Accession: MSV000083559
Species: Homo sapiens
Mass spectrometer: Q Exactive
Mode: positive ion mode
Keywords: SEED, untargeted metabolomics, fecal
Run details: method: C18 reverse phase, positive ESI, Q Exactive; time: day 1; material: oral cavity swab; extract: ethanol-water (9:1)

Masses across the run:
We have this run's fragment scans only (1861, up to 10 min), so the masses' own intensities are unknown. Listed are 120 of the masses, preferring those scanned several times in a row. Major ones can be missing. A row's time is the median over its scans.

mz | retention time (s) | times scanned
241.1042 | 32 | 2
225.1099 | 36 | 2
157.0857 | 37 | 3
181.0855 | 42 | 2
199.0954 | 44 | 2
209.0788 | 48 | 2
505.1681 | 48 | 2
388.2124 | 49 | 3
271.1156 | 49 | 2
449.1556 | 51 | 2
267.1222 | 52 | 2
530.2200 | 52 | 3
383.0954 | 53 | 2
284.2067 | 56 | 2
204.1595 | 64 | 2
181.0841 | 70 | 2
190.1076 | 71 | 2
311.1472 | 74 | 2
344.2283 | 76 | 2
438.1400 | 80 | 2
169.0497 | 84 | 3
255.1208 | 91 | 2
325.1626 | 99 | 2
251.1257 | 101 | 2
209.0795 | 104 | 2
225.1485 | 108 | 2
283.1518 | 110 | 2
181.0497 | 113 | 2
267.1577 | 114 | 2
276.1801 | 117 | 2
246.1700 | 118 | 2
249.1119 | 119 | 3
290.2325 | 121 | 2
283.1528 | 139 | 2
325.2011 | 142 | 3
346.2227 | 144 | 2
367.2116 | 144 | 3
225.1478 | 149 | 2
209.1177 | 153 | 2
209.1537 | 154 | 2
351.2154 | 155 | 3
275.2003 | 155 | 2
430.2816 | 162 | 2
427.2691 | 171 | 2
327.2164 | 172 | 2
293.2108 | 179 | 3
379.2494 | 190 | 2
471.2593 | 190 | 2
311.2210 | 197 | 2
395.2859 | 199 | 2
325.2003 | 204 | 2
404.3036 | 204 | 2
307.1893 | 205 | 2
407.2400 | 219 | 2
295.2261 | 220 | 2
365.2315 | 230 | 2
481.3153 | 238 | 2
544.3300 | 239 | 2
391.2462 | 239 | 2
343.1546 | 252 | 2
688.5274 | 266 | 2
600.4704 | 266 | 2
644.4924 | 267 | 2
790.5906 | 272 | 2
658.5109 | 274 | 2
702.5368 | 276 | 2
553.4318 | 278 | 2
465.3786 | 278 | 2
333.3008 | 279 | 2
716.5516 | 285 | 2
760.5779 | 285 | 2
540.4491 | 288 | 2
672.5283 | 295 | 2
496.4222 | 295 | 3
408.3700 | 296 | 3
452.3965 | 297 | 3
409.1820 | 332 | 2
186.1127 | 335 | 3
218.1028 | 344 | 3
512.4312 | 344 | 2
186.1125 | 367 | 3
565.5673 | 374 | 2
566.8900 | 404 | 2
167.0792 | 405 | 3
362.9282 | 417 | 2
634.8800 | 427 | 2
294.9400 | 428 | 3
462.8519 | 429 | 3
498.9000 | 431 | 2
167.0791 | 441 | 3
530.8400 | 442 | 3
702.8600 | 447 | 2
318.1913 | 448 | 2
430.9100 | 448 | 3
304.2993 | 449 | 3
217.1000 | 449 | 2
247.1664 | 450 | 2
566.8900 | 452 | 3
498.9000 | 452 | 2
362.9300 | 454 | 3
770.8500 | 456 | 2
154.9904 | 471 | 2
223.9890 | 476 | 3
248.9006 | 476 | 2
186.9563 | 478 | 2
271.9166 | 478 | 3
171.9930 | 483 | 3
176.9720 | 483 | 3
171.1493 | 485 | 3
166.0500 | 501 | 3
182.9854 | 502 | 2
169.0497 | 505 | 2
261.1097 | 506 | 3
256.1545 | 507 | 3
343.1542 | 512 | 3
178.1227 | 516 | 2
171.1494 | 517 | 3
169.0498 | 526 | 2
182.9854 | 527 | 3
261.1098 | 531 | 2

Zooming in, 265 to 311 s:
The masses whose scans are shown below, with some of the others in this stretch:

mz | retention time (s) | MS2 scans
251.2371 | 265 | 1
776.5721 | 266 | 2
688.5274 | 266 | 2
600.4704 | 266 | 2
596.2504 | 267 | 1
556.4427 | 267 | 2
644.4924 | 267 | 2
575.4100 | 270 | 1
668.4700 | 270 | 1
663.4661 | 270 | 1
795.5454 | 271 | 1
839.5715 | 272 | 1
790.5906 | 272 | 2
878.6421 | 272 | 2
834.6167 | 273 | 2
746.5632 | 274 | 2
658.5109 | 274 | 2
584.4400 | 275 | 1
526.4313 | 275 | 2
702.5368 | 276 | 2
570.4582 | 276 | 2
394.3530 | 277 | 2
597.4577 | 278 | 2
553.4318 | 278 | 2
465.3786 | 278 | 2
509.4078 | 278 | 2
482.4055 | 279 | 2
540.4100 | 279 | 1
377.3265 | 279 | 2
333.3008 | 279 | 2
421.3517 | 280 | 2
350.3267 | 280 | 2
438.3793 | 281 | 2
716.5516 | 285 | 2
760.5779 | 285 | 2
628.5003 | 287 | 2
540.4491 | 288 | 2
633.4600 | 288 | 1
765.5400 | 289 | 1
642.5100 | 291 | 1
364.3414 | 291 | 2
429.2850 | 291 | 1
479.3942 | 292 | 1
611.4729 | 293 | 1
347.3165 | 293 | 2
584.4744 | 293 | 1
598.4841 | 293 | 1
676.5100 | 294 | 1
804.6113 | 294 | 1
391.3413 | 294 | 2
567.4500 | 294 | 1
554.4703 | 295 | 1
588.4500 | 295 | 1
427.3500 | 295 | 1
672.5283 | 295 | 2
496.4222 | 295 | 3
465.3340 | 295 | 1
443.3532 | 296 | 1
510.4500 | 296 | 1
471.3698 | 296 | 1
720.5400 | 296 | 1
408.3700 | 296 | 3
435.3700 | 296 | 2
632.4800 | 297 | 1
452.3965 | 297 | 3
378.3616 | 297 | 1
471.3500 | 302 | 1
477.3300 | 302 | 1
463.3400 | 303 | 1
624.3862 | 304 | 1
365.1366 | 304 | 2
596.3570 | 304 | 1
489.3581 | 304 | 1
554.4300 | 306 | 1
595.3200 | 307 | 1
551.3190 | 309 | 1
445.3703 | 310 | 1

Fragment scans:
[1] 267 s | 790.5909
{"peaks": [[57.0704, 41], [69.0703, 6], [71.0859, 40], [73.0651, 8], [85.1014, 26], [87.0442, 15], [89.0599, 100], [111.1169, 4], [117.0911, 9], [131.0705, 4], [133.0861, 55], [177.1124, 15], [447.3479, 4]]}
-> Likely formula C39H80O14 ([M+NH4]+, ion C39H84NO14+). Estimated probability 0.90.
Assigned peaks:
  57.0704: C4H9+
  69.0703: C5H9+
  71.0859: C5H11+
  73.0651: C4H9O+
  85.1014: C6H13+
  87.0442: C4H7O2+
  89.0599: C4H9O2+
  111.1169: C8H15+
  117.0911: C6H13O2+
  131.0705: C6H11O3+
  133.0861: C6H13O3+
  177.1124: C8H17O4+
Candidates for C39H80O14 [M+NH4]+, with the chance of each:
  CCCCCCCCCCCCCOCCOCCOCCOCCOCCOCCOCCOCCOCCOCCOCCOCCOCCO (0.26)
  CC(C)CCCCCCCCCCOCCOCCOCCOCCOCCOCCOCCOCCOCCOCCOCCOCCOCCO (0.05)
  not listed (0.69)

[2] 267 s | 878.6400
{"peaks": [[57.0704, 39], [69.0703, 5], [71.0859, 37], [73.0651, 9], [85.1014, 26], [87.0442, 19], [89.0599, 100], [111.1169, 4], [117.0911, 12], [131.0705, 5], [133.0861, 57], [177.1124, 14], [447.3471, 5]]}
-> Tentatively CCCCCCCCCCCCCOCCOCCOCCOCCOCCOCCOCCOCCOCCOCCOCCOCCOCCOCCOCCO or a related isomer (C43H88O16, [M+NH4]+). Estimated probability 0.51.
Assigned peaks:
  57.0704: C4H9+
  69.0703: C5H9+
  71.0859: C5H11+
  73.0651: C4H9O+
  85.1014: C6H13+
  87.0442: C4H7O2+
  89.0599: C4H9O2+
  111.1169: C8H15+
  117.0911: C6H13O2+
  131.0705: C6H11O3+
  133.0861: C6H13O3+
  177.1124: C8H17O4+
  447.3471: C28H47O4+
Candidates for C43H88O16 [M+NH4]+, with the chance of each:
  CCCCCCCCCCCCCOCCOCCOCCOCCOCCOCCOCCOCCOCCOCCOCCOCCOCCOCCOCCO (0.28)
  CC(C)CCCCCCCCCCOCCOCCOCCOCCOCCOCCOCCOCCOCCOCCOCCOCCOCCOCCOCCO (0.07)
  not listed (0.65)

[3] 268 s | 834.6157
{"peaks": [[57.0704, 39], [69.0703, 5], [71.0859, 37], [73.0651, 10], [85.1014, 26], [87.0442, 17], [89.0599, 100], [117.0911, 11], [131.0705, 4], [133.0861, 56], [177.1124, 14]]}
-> Likely formula C41H84O15 ([M+NH4]+, ion C41H88NO15+). Estimated probability 0.83. Class: Organooxygen compounds.
Assigned peaks:
  57.0704: C4H9+
  69.0703: C5H9+
  71.0859: C5H11+
  73.0651: C4H9O+
  85.1014: C6H13+
  87.0442: C4H7O2+
  89.0599: C4H9O2+
  117.0911: C6H13O2+
  131.0705: C6H11O3+
  133.0861: C6H13O3+
  177.1124: C8H17O4+
Candidates for C41H84O15 [M+NH4]+, with the chance of each:
  CCCCCCCCCCCCCOCCOCCOCCOCCOCCOCCOCCOCCOCCOCCOCCOCCOCCOCCO (0.28)
  CC(C)CCCCCCCCCCOCCOCCOCCOCCOCCOCCOCCOCCOCCOCCOCCOCCOCCOCCO (0.06)
  not listed (0.66)

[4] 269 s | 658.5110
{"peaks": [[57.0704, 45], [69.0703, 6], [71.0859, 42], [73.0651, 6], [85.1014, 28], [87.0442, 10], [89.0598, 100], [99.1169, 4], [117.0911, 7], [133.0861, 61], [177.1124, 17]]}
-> Tentatively C13-Alcohol-10-ethoxylate, CCCCCCCCCCCCCOCCOCCOCCOCCOCCOCCOCCOCCOCCOCCO or a related isomer (C33H68O11, [M+NH4]+). Estimated probability 0.53.
Assigned peaks:
  57.0704: C4H9+
  69.0703: C5H9+
  71.0859: C5H11+
  73.0651: C4H9O+
  85.1014: C6H13+
  87.0442: C4H7O2+
  89.0598: C4H9O2+
  99.1169: C7H15+
  117.0911: C6H13O2+
  133.0861: C6H13O3+
  177.1124: C8H17O4+
Candidates for C33H68O11 [M+NH4]+, with the chance of each:
  C13-Alcohol-10-ethoxylate, CCCCCCCCCCCCCOCCOCCOCCOCCOCCOCCOCCOCCOCCOCCO (0.38)
  CC(C)CCCCCCCCCCOCCOCCOCCOCCOCCOCCOCCOCCOCCOCCO (0.04)
  not listed (0.58)

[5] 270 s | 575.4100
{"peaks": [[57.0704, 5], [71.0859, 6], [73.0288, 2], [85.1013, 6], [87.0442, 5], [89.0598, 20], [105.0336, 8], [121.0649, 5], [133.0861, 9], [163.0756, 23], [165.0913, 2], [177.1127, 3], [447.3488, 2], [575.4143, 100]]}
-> Tentatively CCCCCCCCCCCCCOCCOCCOCCOCCOCCOCCOCCOCCO or a related isomer (C29H60O9, [M+Na]+). This ion alone may not settle the call. Estimated probability 0.51.
Assigned peaks:
  57.0704: C4H9+
  71.0859: C5H11+
  73.0288: C3H5O2+
  85.1013: C6H13+
  87.0442: C4H7O2+
  89.0598: C4H9O2+
  105.0336: C7H5O+
  121.0649: C8H9O+
  133.0861: C6H13O3+
  163.0756: C10H11O2+
  165.0913: C10H13O2+
  177.1127: C8H17O4+
  447.3488: C28H47O4+
  575.4143: precursor

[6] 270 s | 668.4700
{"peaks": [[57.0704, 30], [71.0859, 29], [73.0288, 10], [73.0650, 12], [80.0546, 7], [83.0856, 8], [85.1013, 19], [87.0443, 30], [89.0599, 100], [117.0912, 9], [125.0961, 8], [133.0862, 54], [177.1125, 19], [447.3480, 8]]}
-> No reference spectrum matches. Formula candidates: C37H66NO9+ 0.18. Small ions: 89.0599 C4H9O2+, 87.0443 C4H7O2+, 85.1013 C6H13+, 83.0856 C6H11+, 73.0288 C3H5O2+, 71.0859 C5H11+, 57.0704 C4H9+. Possible markers: 89.0599 (polyethylene glycol unit).

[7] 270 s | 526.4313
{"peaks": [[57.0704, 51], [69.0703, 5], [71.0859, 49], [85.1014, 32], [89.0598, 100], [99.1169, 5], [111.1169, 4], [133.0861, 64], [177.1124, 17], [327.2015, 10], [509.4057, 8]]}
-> Tentatively CCCCCCCCCCCCCOCCOCCOCCOCCOCCOCCOCCO or a related isomer (C27H56O8, [M+NH4]+). Estimated probability 0.69.
Assigned peaks:
  57.0704: C4H9+
  69.0703: C5H9+
  71.0859: C5H11+
  85.1014: C6H13+
  99.1169: C7H15+
  111.1169: C8H15+
  327.2015: C14H31O8+ (loss of C13H29N)
  509.4057: C27H57O8+ (loss of NH3)

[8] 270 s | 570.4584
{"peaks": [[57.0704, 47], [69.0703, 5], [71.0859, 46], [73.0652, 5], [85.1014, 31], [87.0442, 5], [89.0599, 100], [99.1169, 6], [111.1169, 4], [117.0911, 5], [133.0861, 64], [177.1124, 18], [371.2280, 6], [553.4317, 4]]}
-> Tentatively CCCCCCCCCCCCCOCCOCCOCCOCCOCCOCCOCCOCCO or a related isomer (C29H60O9, [M+NH4]+). Estimated probability 0.53.
Assigned peaks:
  57.0704: C4H9+
  69.0703: C5H9+
  71.0859: C5H11+
  73.0652: C4H9O+
  85.1014: C6H13+
  87.0442: C4H7O2+
  89.0599: C4H9O2+
  99.1169: C7H15+
  111.1169: C8H15+
  117.0911: C6H13O2+
  133.0861: C6H13O3+
  177.1124: C8H17O4+
  371.2280: C16H35O9+ (loss of C13H29N)
  553.4317: C29H61O9+ (loss of NH3)

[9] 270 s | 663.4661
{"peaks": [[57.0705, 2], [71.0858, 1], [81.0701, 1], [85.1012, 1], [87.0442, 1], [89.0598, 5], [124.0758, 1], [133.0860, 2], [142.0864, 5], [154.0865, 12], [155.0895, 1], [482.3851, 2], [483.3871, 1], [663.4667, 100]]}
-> Comes out with scan 4, and the two masses fit one molecule, C33H68O11, as [M+NH4]+ there and [M+Na]+ here. That would make the ion C33H68NaO11+.

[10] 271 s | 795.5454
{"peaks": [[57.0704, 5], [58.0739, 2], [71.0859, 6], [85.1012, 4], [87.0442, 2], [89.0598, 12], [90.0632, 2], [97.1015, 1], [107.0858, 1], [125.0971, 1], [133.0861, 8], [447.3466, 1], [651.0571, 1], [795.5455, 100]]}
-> Elutes with scan 1, and together they fit one molecule, C39H80O14, as [M+NH4]+ there and [M+Na]+ here. That would make the ion C39H80NaO14+.
Assigned peaks:
  57.0704: C4H9+
  71.0859: C5H11+
  85.1012: C6H13+
  87.0442: C4H7O2+
  89.0598: C4H9O2+
  97.1015: C7H13+
  107.0858: C8H11+
  133.0861: C6H13O3+
  795.5455: precursor

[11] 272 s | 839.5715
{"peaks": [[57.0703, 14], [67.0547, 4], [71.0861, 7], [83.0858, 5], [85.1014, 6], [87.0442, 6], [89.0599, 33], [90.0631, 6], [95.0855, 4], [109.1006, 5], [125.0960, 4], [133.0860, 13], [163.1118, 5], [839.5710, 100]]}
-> Comes out with scan 3, and together they fit one molecule, C41H84O15, as [M+NH4]+ there and [M+Na]+ here. The ion is then C41H84NaO15+.
Assigned peaks:
  57.0703: C4H9+
  67.0547: C5H7+
  71.0861: C5H11+
  83.0858: C6H11+
  85.1014: C6H13+
  87.0442: C4H7O2+
  89.0599: C4H9O2+
  95.0855: C7H11+
  109.1006: C8H13+
  133.0860: C6H13O3+
  163.1118: C11H15O+
  839.5710: precursor

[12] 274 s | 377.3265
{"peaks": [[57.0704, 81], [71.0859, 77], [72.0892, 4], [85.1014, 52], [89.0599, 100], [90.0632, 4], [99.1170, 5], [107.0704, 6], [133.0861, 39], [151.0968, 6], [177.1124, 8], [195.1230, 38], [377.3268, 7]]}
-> Tentatively 2-[2-[2-(2-tridecoxyethoxy)ethoxy]ethoxy]ethanol, CCCCCCCCCCCCCOCCOCCOCCOCCO or a related isomer (C21H44O5, [M+H]+). Estimated probability 0.58.
Assigned peaks:
  57.0704: C4H9+
  71.0859: C5H11+
  85.1014: C6H13+
  99.1170: C7H15+
  107.0704: C4H11O3+
  151.0968: C6H15O4+
  195.1230: C8H19O5+ (loss of C13H26)
  377.3268: precursor

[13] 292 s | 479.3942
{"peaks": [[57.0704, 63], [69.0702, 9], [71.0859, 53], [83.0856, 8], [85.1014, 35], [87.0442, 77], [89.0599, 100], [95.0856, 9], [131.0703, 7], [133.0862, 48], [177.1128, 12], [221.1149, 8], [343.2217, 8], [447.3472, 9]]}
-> Tentatively 3,6,9,12,15,18-Hexaoxadotriacontan-1-ol, CCCCCCCCCCCCCCOCCOCCOCCOCCOCCOCCO or a related isomer (C26H54O7, [M+H]+). Estimated probability 0.64.
Assigned peaks:
  57.0704: C4H9+
  69.0702: C5H9+
  71.0859: C5H11+
  83.0856: C6H11+
  85.1014: C6H13+
  87.0442: C4H7O2+
  95.0856: C7H11+
  131.0703: C6H11O3+

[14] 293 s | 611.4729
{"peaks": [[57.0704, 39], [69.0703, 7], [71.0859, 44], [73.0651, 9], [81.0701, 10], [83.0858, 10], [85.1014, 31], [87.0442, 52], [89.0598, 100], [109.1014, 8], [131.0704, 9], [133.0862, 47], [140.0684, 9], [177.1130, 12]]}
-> Composition C32H67O10+; not identified further. This ion alone may not settle the call. Estimated probability 0.94.
Assigned peaks:
  57.0704: C4H9+
  69.0703: C5H9+
  71.0859: C5H11+
  73.0651: C4H9O+
  81.0701: C6H9+
  83.0858: C6H11+
  85.1014: C6H13+
  87.0442: C4H7O2+
  89.0598: C4H9O2+
  109.1014: C8H13+
  131.0704: C6H11O3+
  133.0862: C6H13O3+
  177.1130: C8H17O4+

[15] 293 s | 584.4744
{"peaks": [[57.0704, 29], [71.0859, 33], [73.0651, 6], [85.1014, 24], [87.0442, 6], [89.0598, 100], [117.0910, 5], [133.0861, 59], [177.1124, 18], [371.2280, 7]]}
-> Tentatively CCCCCCCCCCCCCCOCCOCCOCCOCCOCCOCCOCCOCCO or a related isomer (C30H62O9, [M+NH4]+). Estimated probability 0.51.
Assigned peaks:
  57.0704: C4H9+
  71.0859: C5H11+
  73.0651: C4H9O+
  85.1014: C6H13+
  87.0442: C4H7O2+
  89.0598: C4H9O2+
  117.0910: C6H13O2+
  133.0861: C6H13O3+
  177.1124: C8H17O4+
  371.2280: C16H35O9+

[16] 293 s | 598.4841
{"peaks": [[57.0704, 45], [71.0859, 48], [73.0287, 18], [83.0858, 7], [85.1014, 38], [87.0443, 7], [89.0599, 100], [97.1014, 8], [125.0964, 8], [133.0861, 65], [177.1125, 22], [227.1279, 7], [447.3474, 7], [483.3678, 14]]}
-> Tentative composition C31H68NO9+. This scan alone may not settle the call. Estimated probability 0.66.
Assigned peaks:
  57.0704: C4H9+
  71.0859: C5H11+
  73.0287: C3H5O2+
  83.0858: C6H11+
  85.1014: C6H13+
  87.0443: C4H7O2+
  97.1014: C7H13+
  227.1279: C12H19O4+

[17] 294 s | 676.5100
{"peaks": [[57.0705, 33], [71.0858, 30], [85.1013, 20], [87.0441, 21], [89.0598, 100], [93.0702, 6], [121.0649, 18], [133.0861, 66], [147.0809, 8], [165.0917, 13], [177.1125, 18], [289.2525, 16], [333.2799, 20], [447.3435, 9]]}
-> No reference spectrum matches. Formula: undetermined. Small ions: 93.0702 C7H9+, 89.0598 C4H9O2+, 87.0441 C4H7O2+, 85.1013 C6H13+, 71.0858 C5H11+, 57.0705 C4H9+. Possible markers: 89.0598 (polyethylene glycol unit).

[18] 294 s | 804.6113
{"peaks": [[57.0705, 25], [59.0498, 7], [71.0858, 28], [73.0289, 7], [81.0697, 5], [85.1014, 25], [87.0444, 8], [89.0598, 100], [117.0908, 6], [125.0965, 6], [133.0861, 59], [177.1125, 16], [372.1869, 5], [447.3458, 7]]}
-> Tentatively CCCCCCCCCCCCCCOCCOCCOCCOCCOCCOCCOCCOCCOCCOCCOCCOCCOCCO or a related isomer (C40H82O14, [M+NH4]+). Estimated probability 0.51.
Assigned peaks:
  57.0705: C4H9+
  59.0498: C3H7O+
  71.0858: C5H11+
  73.0289: C3H5O2+
  81.0697: C6H9+
  85.1014: C6H13+
  87.0444: C4H7O2+
  89.0598: C4H9O2+
  117.0908: C6H13O2+
  133.0861: C6H13O3+
  177.1125: C8H17O4+
  372.1869: C14H30NO10+
Candidates for C40H82O14 [M+NH4]+, with the chance of each:
  CCCCCCCCCCCCCCOCCOCCOCCOCCOCCOCCOCCOCCOCCOCCOCCOCCOCCO (0.37)
  not listed (0.63)

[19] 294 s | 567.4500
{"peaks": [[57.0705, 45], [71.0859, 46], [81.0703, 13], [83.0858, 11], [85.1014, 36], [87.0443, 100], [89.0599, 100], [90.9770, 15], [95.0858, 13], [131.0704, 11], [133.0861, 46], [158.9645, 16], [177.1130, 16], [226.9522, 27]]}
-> Elutes with scan 15, and together they fit one molecule, C30H62O9, as [M+NH4]+ there and [M+H]+ here. Going by this scan only: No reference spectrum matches. Formula: undetermined. Small ions: 95.0858 C7H11+, 89.0599 C4H9O2+, 87.0443 C4H7O2+, 85.1014 C6H13+, 83.0858 C6H11+, 81.0703 C6H9+, 71.0859 C5H11+, 57.0705 C4H9+. Possible markers: 89.0599 (polyethylene glycol unit).

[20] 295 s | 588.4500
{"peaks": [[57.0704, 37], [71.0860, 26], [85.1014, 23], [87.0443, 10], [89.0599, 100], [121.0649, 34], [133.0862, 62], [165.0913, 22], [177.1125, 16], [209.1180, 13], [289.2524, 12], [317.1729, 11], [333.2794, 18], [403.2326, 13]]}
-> Tentatively CCCCCCCCCCCCc1ccc(OCCOCCOCCOCCOCCOCCOCCO)cc1 or a related isomer (C32H58O8, [M+NH4]+). Estimated probability 0.52.
Assigned peaks:
  57.0704: C4H9+
  71.0860: C5H11+
  85.1014: C6H13+
  87.0443: C4H7O2+
  121.0649: C8H9O+
  165.0913: C10H13O2+
  209.1180: C12H17O3+
  289.2524: C20H33O+
  317.1729: C19H25O4+
  403.2326: C20H35O8+ (loss of C12H27N)
Candidates for C32H58O8 [M+NH4]+, with the chance of each:
  CCCCCCCCCCCCc1ccc(OCCOCCOCCOCCOCCOCCOCCO)cc1 (0.09)
  CCCCCCCCCCC(C)c1ccc(OCCOCCOCCOCCOCCOCCOCCO)cc1 (in silico) (0.03)
  not listed (0.88)

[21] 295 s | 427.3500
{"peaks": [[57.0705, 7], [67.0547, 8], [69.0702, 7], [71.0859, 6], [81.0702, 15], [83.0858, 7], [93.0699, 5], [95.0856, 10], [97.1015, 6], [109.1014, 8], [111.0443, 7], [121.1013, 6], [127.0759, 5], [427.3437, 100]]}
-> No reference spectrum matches. Formula candidates: C24H47N2O4+ 0.25. Small ions: 121.1013 C9H13+, 109.1014 C8H13+, 97.1015 C7H13+, 95.0856 C7H11+, 93.0699 C7H9+, 83.0858 C6H11+, 81.0702 C6H9+, 71.0859 C5H11+, 69.0702 C5H9+, 67.0547 C5H7+, 57.0705 C4H9+.

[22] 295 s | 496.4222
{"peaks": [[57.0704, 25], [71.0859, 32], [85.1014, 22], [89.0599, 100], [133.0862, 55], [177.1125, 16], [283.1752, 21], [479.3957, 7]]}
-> Elutes with scan 13, and together they fit one molecule, C26H54O7, as [M+H]+ there and [M+NH4]+ here. Tentatively 3,6,9,12,15,18-Hexaoxadotriacontan-1-ol, CCCCCCCCCCCCCCOCCOCCOCCOCCOCCOCCO or a related isomer (C26H54O7, [M+NH4]+). Estimated probability 0.58. Class: Organooxygen compounds.
Assigned peaks:
  57.0704: C4H9+
  71.0859: C5H11+
  85.1014: C6H13+
  283.1752: C12H27O7+
  479.3957: C26H55O7+ (loss of NH3)

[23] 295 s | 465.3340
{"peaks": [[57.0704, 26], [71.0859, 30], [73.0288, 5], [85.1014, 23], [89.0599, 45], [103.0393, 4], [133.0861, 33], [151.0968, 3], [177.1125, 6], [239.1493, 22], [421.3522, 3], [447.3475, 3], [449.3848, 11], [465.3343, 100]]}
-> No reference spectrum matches. Formula candidates: C24H50O6P+ 0.22. Small ions: 103.0393 C4H7O3+, 89.0599 C4H9O2+, 85.1014 C6H13+, 73.0288 C3H5O2+, 71.0859 C5H11+, 57.0704 C4H9+. Possible markers: 89.0599 (polyethylene glycol unit).

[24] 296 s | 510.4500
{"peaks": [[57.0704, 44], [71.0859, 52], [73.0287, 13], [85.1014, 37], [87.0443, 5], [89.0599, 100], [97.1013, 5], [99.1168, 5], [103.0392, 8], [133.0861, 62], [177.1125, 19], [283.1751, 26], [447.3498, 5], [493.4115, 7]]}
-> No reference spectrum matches. Formula: undetermined. Small ions: 103.0392 C4H7O3+, 99.1168 C7H15+, 89.0599 C4H9O2+, 87.0443 C4H7O2+, 85.1014 C6H13+, 73.0287 C3H5O2+, 71.0859 C5H11+, 57.0704 C4H9+. Possible markers: 89.0599 (polyethylene glycol unit).

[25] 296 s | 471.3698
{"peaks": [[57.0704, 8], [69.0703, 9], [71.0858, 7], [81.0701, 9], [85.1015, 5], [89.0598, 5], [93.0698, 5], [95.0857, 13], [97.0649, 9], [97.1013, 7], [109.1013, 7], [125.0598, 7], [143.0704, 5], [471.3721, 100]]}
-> Tentative composition C27H51O6+. This ion alone may not settle the call. Estimated probability 0.66.
Assigned peaks:
  57.0704: C4H9+
  69.0703: C5H9+
  71.0858: C5H11+
  81.0701: C6H9+
  85.1015: C6H13+
  93.0698: C7H9+
  95.0857: C7H11+
  97.0649: C6H9O+
  97.1013: C7H13+
  109.1013: C8H13+
  125.0598: C7H9O2+
  143.0704: C7H11O3+
  471.3721: precursor

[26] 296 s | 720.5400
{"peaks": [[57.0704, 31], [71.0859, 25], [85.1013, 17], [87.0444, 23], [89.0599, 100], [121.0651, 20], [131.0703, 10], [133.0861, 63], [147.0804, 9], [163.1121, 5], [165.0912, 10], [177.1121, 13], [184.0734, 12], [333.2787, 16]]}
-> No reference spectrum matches. Formula: undetermined. Small ions: 89.0599 C4H9O2+, 87.0444 C4H7O2+, 85.1013 C6H13+, 71.0859 C5H11+, 57.0704 C4H9+. Possible markers: 89.0599 (polyethylene glycol unit).

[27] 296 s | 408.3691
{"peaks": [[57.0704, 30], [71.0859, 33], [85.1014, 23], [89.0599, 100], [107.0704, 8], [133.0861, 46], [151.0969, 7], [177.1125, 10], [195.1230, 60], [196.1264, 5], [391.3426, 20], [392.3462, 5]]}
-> Tentatively 2-[2-[2-(2-tetradecoxyethoxy)ethoxy]ethoxy]ethanol, CCCCCCCCCCCCCCOCCOCCOCCOCCO or a related isomer (C22H46O5, [M+NH4]+). Estimated probability 0.69.
Assigned peaks:
  57.0704: C4H9+
  71.0859: C5H11+
  85.1014: C6H13+
  107.0704: C4H11O3+
  151.0969: C6H15O4+
  195.1230: C8H19O5+
  391.3426: C22H47O5+ (loss of NH3)

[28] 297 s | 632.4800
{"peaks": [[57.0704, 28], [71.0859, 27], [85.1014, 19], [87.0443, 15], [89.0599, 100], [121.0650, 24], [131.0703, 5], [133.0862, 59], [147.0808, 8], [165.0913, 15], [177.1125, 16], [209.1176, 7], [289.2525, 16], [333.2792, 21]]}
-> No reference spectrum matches. Formula: undetermined. Small ions: 89.0599 C4H9O2+, 87.0443 C4H7O2+, 85.1014 C6H13+, 71.0859 C5H11+, 57.0704 C4H9+. Possible markers: 89.0599 (polyethylene glycol unit).

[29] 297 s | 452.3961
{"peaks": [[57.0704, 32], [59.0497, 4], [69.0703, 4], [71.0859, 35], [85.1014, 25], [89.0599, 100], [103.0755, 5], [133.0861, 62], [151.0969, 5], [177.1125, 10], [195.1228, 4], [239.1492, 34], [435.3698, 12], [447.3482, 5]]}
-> Likely formula C24H50O6 ([M+NH4]+, ion C24H54NO6+). This scan alone may not settle the call. Estimated probability 0.91.
Assigned peaks:
  57.0704: C4H9+
  59.0497: C3H7O+
  69.0703: C5H9+
  71.0859: C5H11+
  85.1014: C6H13+
  103.0755: C5H11O2+
  151.0969: C6H15O4+
  195.1228: C8H19O5+
  239.1492: C10H23O6+
  435.3698: C24H51O6+ (loss of NH3)
Candidates for C24H50O6 [M+NH4]+, with the chance of each:
  CCCCCCCCCCCCCCOCCOCCOCCOCCOCCO (0.49)
  not listed (0.51)

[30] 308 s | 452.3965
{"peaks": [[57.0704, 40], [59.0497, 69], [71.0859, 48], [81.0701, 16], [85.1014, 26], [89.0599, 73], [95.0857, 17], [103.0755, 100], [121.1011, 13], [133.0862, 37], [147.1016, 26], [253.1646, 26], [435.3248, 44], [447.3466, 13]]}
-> Likely formula C24H50O6 ([M+NH4]+, ion C24H54NO6+). This scan alone may not settle the call. Estimated probability 0.73.
Assigned peaks:
  57.0704: C4H9+
  59.0497: C3H7O+
  71.0859: C5H11+
  81.0701: C6H9+
  85.1014: C6H13+
  95.0857: C7H11+
  103.0755: C5H11O2+
  121.1011: C9H13+
  147.1016: C7H15O3+
  253.1646: C11H25O6+ (loss of C13H29N)
Candidates for C24H50O6 [M+NH4]+, with the chance of each:
  CCCCCCCCCCCCCCOCCOCCOCCOCCOCCO (0.33)
  not listed (0.67)

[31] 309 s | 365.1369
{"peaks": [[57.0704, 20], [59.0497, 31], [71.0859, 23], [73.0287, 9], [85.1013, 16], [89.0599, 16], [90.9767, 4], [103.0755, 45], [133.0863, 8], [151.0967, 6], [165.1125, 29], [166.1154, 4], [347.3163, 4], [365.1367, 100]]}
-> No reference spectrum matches. Formula candidates: C22H21O5+ 0.32; C14H25N2O7S+ 0.11. Small ions: 89.0599 C4H9O2+, 85.1013 C6H13+, 73.0287 C3H5O2+, 71.0859 C5H11+, 59.0497 C3H7O+, 57.0704 C4H9+. Possible markers: 89.0599 (polyethylene glycol unit).

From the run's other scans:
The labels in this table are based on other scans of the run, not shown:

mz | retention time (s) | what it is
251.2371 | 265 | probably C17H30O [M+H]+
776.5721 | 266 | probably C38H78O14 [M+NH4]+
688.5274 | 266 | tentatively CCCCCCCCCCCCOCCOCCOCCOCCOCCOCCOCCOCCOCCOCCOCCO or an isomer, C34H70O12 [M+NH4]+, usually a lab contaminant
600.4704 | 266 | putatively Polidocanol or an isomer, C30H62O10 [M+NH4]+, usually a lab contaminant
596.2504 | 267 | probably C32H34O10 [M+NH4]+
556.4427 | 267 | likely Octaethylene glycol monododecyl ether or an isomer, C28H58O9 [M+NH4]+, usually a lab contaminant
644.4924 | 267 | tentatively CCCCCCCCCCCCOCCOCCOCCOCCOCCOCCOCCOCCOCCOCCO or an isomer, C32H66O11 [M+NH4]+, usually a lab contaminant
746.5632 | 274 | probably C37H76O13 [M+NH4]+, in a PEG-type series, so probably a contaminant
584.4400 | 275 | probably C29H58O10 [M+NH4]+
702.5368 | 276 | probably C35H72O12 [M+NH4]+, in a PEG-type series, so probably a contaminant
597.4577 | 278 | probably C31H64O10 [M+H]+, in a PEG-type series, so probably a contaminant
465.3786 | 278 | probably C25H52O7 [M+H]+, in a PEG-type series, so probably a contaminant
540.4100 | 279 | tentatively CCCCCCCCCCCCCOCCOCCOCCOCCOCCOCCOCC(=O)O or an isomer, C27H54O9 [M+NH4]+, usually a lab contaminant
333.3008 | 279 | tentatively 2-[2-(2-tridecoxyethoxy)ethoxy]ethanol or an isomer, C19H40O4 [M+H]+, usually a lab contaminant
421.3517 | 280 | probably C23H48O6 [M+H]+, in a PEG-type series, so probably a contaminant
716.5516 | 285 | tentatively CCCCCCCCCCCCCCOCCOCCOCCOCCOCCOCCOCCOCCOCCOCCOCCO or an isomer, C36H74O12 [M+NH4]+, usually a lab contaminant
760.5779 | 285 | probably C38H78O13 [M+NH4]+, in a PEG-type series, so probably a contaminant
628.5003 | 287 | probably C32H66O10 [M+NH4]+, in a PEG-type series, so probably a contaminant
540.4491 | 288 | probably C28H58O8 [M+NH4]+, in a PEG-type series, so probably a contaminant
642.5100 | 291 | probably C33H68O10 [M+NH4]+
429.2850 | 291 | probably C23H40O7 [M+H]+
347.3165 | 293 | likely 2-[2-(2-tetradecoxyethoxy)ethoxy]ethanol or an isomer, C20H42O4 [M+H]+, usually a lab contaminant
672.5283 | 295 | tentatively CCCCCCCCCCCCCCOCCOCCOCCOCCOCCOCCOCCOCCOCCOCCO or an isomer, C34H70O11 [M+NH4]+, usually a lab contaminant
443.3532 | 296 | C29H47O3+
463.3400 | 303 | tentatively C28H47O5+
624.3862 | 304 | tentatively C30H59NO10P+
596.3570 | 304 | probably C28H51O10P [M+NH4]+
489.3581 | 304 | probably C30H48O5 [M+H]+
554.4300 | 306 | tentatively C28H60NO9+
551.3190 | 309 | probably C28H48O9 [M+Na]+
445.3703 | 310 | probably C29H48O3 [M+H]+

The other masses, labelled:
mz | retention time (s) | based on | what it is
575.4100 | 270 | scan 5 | tentatively CCCCCCCCCCCCCOCCOCCOCCOCCOCCOCCOCCOCCO or an isomer, C29H60O9 [M+Na]+, usually a lab contaminant
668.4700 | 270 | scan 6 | unassigned
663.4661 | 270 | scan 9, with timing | probably [M+Na]+ of the molecule that gives 658.5109 (tentatively C13-Alcohol-10-ethoxylate or an isomer), usually a lab contaminant
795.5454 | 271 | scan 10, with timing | probably [M+Na]+ of the molecule that gives 790.5906 (C39H80O14), in a PEG-type series, so probably a contaminant
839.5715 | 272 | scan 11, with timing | probably [M+Na]+ of the molecule that gives 834.6167 (C41H84O15), in a PEG-type series, so probably a contaminant
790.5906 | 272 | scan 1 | probably C39H80O14 [M+NH4]+, in a PEG-type series, so probably a contaminant
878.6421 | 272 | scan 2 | tentatively CCCCCCCCCCCCCOCCOCCOCCOCCOCCOCCOCCOCCOCCOCCOCCOCCOCCOCCOCCO or an isomer, C43H88O16 [M+NH4]+, usually a lab contaminant
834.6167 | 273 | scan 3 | probably C41H84O15 [M+NH4]+, in a PEG-type series, so probably a contaminant
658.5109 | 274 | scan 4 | tentatively C13-Alcohol-10-ethoxylate or an isomer, C33H68O11 [M+NH4]+, usually a lab contaminant
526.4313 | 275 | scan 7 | tentatively CCCCCCCCCCCCCOCCOCCOCCOCCOCCOCCOCCO or an isomer, C27H56O8 [M+NH4]+, usually a lab contaminant
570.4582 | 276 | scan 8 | tentatively CCCCCCCCCCCCCOCCOCCOCCOCCOCCOCCOCCOCCO or an isomer, C29H60O9 [M+NH4]+, usually a lab contaminant
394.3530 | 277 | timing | probably [M+NH4]+ of the molecule that gives 377.3265 (C21H44O5), usually a lab contaminant
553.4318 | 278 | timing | probably [M+H]+ of the molecule that gives 570.4582 (tentatively CCCCCCCCCCCCCOCCOCCOCCOCCOCCOCCOCCOCCO or an isomer), usually a lab contaminant
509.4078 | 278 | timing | probably [M+H]+ of the molecule that gives 526.4313 (tentatively CCCCCCCCCCCCCOCCOCCOCCOCCOCCOCCOCCO or an isomer), usually a lab contaminant
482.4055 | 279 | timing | probably [M+NH4]+ of the molecule that gives 465.3786 (C25H52O7), in a PEG-type series, so probably a contaminant
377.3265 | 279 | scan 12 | tentatively 2-[2-[2-(2-tridecoxyethoxy)ethoxy]ethoxy]ethanol or an isomer, C21H44O5 [M+H]+, usually a lab contaminant
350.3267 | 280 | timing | probably [M+NH4]+ of the molecule that gives 333.3008 (tentatively 2-[2-(2-tridecoxyethoxy)ethoxy]ethanol or an isomer), usually a lab contaminant
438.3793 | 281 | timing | probably [M+NH4]+ of the molecule that gives 421.3517 (C23H48O6), in a PEG-type series, so probably a contaminant
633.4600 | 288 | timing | probably [M+Na]+ of the molecule that gives 628.5003 (C32H66O10), in a PEG-type series, so probably a contaminant
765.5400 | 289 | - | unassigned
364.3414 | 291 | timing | probably [M+NH4]+ of the molecule that gives 347.3165 (likely 2-[2-(2-tetradecoxyethoxy)ethoxy]ethanol or an isomer), usually a lab contaminant
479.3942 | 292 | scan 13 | tentatively 3,6,9,12,15,18-Hexaoxadotriacontan-1-ol or an isomer, C26H54O7 [M+H]+, usually a lab contaminant
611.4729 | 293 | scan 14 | probably C32H67O10+, in a PEG-type series, so probably a contaminant
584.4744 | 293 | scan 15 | tentatively CCCCCCCCCCCCCCOCCOCCOCCOCCOCCOCCOCCOCCO or an isomer, C30H62O9 [M+NH4]+, usually a lab contaminant
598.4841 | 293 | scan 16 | tentatively C31H68NO9+
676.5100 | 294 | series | likely an ethoxylated polymer, one of a series with steps of C2H4O
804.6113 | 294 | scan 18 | tentatively CCCCCCCCCCCCCCOCCOCCOCCOCCOCCOCCOCCOCCOCCOCCOCCOCCOCCO or an isomer, C40H82O14 [M+NH4]+, usually a lab contaminant
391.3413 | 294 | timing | probably [M+H]+ of the molecule that gives 408.3700 (C22H46O5), usually a lab contaminant
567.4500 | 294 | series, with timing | probably [M+H]+ of the molecule that gives 584.4744 (tentatively CCCCCCCCCCCCCCOCCOCCOCCOCCOCCOCCOCCOCCO or an isomer), usually a lab contaminant
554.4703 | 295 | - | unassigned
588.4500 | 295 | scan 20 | tentatively CCCCCCCCCCCCc1ccc(OCCOCCOCCOCCOCCOCCOCCO)cc1 or an isomer, C32H58O8 [M+NH4]+, usually a lab contaminant
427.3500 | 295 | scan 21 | unassigned
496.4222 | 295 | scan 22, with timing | probably [M+NH4]+ of the molecule that gives 479.3942 (tentatively 3,6,9,12,15,18-Hexaoxadotriacontan-1-ol or an isomer), usually a lab contaminant
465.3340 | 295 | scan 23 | unassigned
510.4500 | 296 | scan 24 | unassigned
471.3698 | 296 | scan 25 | tentatively C27H51O6+
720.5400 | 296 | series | likely an ethoxylated polymer, one of a series with steps of C2H4O
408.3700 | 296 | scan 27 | tentatively 2-[2-[2-(2-tetradecoxyethoxy)ethoxy]ethoxy]ethanol or an isomer, C22H46O5 [M+NH4]+, usually a lab contaminant
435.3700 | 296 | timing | probably [M+H]+ of the molecule that gives 452.3965 (C24H50O6), in a PEG-type series, so probably a contaminant
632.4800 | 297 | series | likely an ethoxylated polymer, one of a series with steps of C2H4O
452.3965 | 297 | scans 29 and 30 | probably C24H50O6 [M+NH4]+, in a PEG-type series, so probably a contaminant
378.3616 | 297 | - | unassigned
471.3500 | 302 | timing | probably [M+H-H2O]+ of the molecule that gives 489.3581 (C30H48O5)
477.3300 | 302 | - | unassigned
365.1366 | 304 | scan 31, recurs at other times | unassigned (perhaps background, or a peak's tail)
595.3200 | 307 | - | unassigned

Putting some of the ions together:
- At 272 s, 2 masses probably come from one molecule, C39H80O14, in a PEG-type series, so probably a contaminant: 790.5906 [M+NH4]+ and 795.5454 [M+Na]+.
- At 273 s, 2 masses probably come from one molecule, C41H84O15, in a PEG-type series, so probably a contaminant: 834.6167 [M+NH4]+ and 839.5715 [M+Na]+.
- At 274 s, 2 masses probably come from one molecule, tentatively C13-Alcohol-10-ethoxylate or an isomer (C33H68O11), usually a lab contaminant: 658.5109 [M+NH4]+ and 663.4661 [M+Na]+.
- At 275 s, 2 masses probably come from one molecule, tentatively CCCCCCCCCCCCCOCCOCCOCCOCCOCCOCCOCCO or an isomer (C27H56O8), usually a lab contaminant: 526.4313 [M+NH4]+ and 509.4078 [M+H]+.
- At 276 s, 2 masses probably come from one molecule, tentatively CCCCCCCCCCCCCOCCOCCOCCOCCOCCOCCOCCOCCO or an isomer (C29H60O9), usually a lab contaminant: 570.4582 [M+NH4]+ and 553.4318 [M+H]+.
- At 278 s, 2 masses probably come from one molecule, C25H52O7, in a PEG-type series, so probably a contaminant: 465.3786 [M+H]+ and 482.4055 [M+NH4]+.
- At 279 s, 2 masses probably come from one molecule, tentatively 2-[2-[2-(2-tridecoxyethoxy)ethoxy]ethoxy]ethanol or an isomer (C21H44O5), usually a lab contaminant: 377.3265 [M+H]+ and 394.3530 [M+NH4]+.
- At 279 s, 2 masses probably come from one molecule, tentatively 2-[2-(2-tridecoxyethoxy)ethoxy]ethanol or an isomer (C19H40O4), usually a lab contaminant: 333.3008 [M+H]+ and 350.3267 [M+NH4]+.
- At 280 s, 2 masses probably come from one molecule, C23H48O6, in a PEG-type series, so probably a contaminant: 421.3517 [M+H]+ and 438.3793 [M+NH4]+.
- At 287 s, 2 masses probably come from one molecule, C32H66O10, in a PEG-type series, so probably a contaminant: 628.5003 [M+NH4]+ and 633.4600 [M+Na]+.
- At 292 s, 2 masses probably come from one molecule, tentatively 3,6,9,12,15,18-Hexaoxadotriacontan-1-ol or an isomer (C26H54O7), usually a lab contaminant: 479.3942 [M+H]+ and 496.4222 [M+NH4]+.
- At 293 s, 2 masses probably come from one molecule, likely 2-[2-(2-tetradecoxyethoxy)ethoxy]ethanol or an isomer (C20H42O4), usually a lab contaminant: 347.3165 [M+H]+ and 364.3414 [M+NH4]+.
- At 293 s, 2 masses probably come from one molecule, tentatively CCCCCCCCCCCCCCOCCOCCOCCOCCOCCOCCOCCOCCO or an isomer (C30H62O9), usually a lab contaminant: 584.4744 [M+NH4]+ and 567.4500 [M+H]+.
- At 296 s, 2 masses probably come from one molecule, tentatively 2-[2-[2-(2-tetradecoxyethoxy)ethoxy]ethoxy]ethanol or an isomer (C22H46O5), usually a lab contaminant: 408.3700 [M+NH4]+ and 391.3413 [M+H]+.
- At 297 s, 2 masses probably come from one molecule, C24H50O6, in a PEG-type series, so probably a contaminant: 452.3965 [M+NH4]+ and 435.3700 [M+H]+.
- At 304 s, 2 masses probably come from one molecule, C30H48O5: 489.3581 [M+H]+ and 471.3500 [M+H-H2O]+.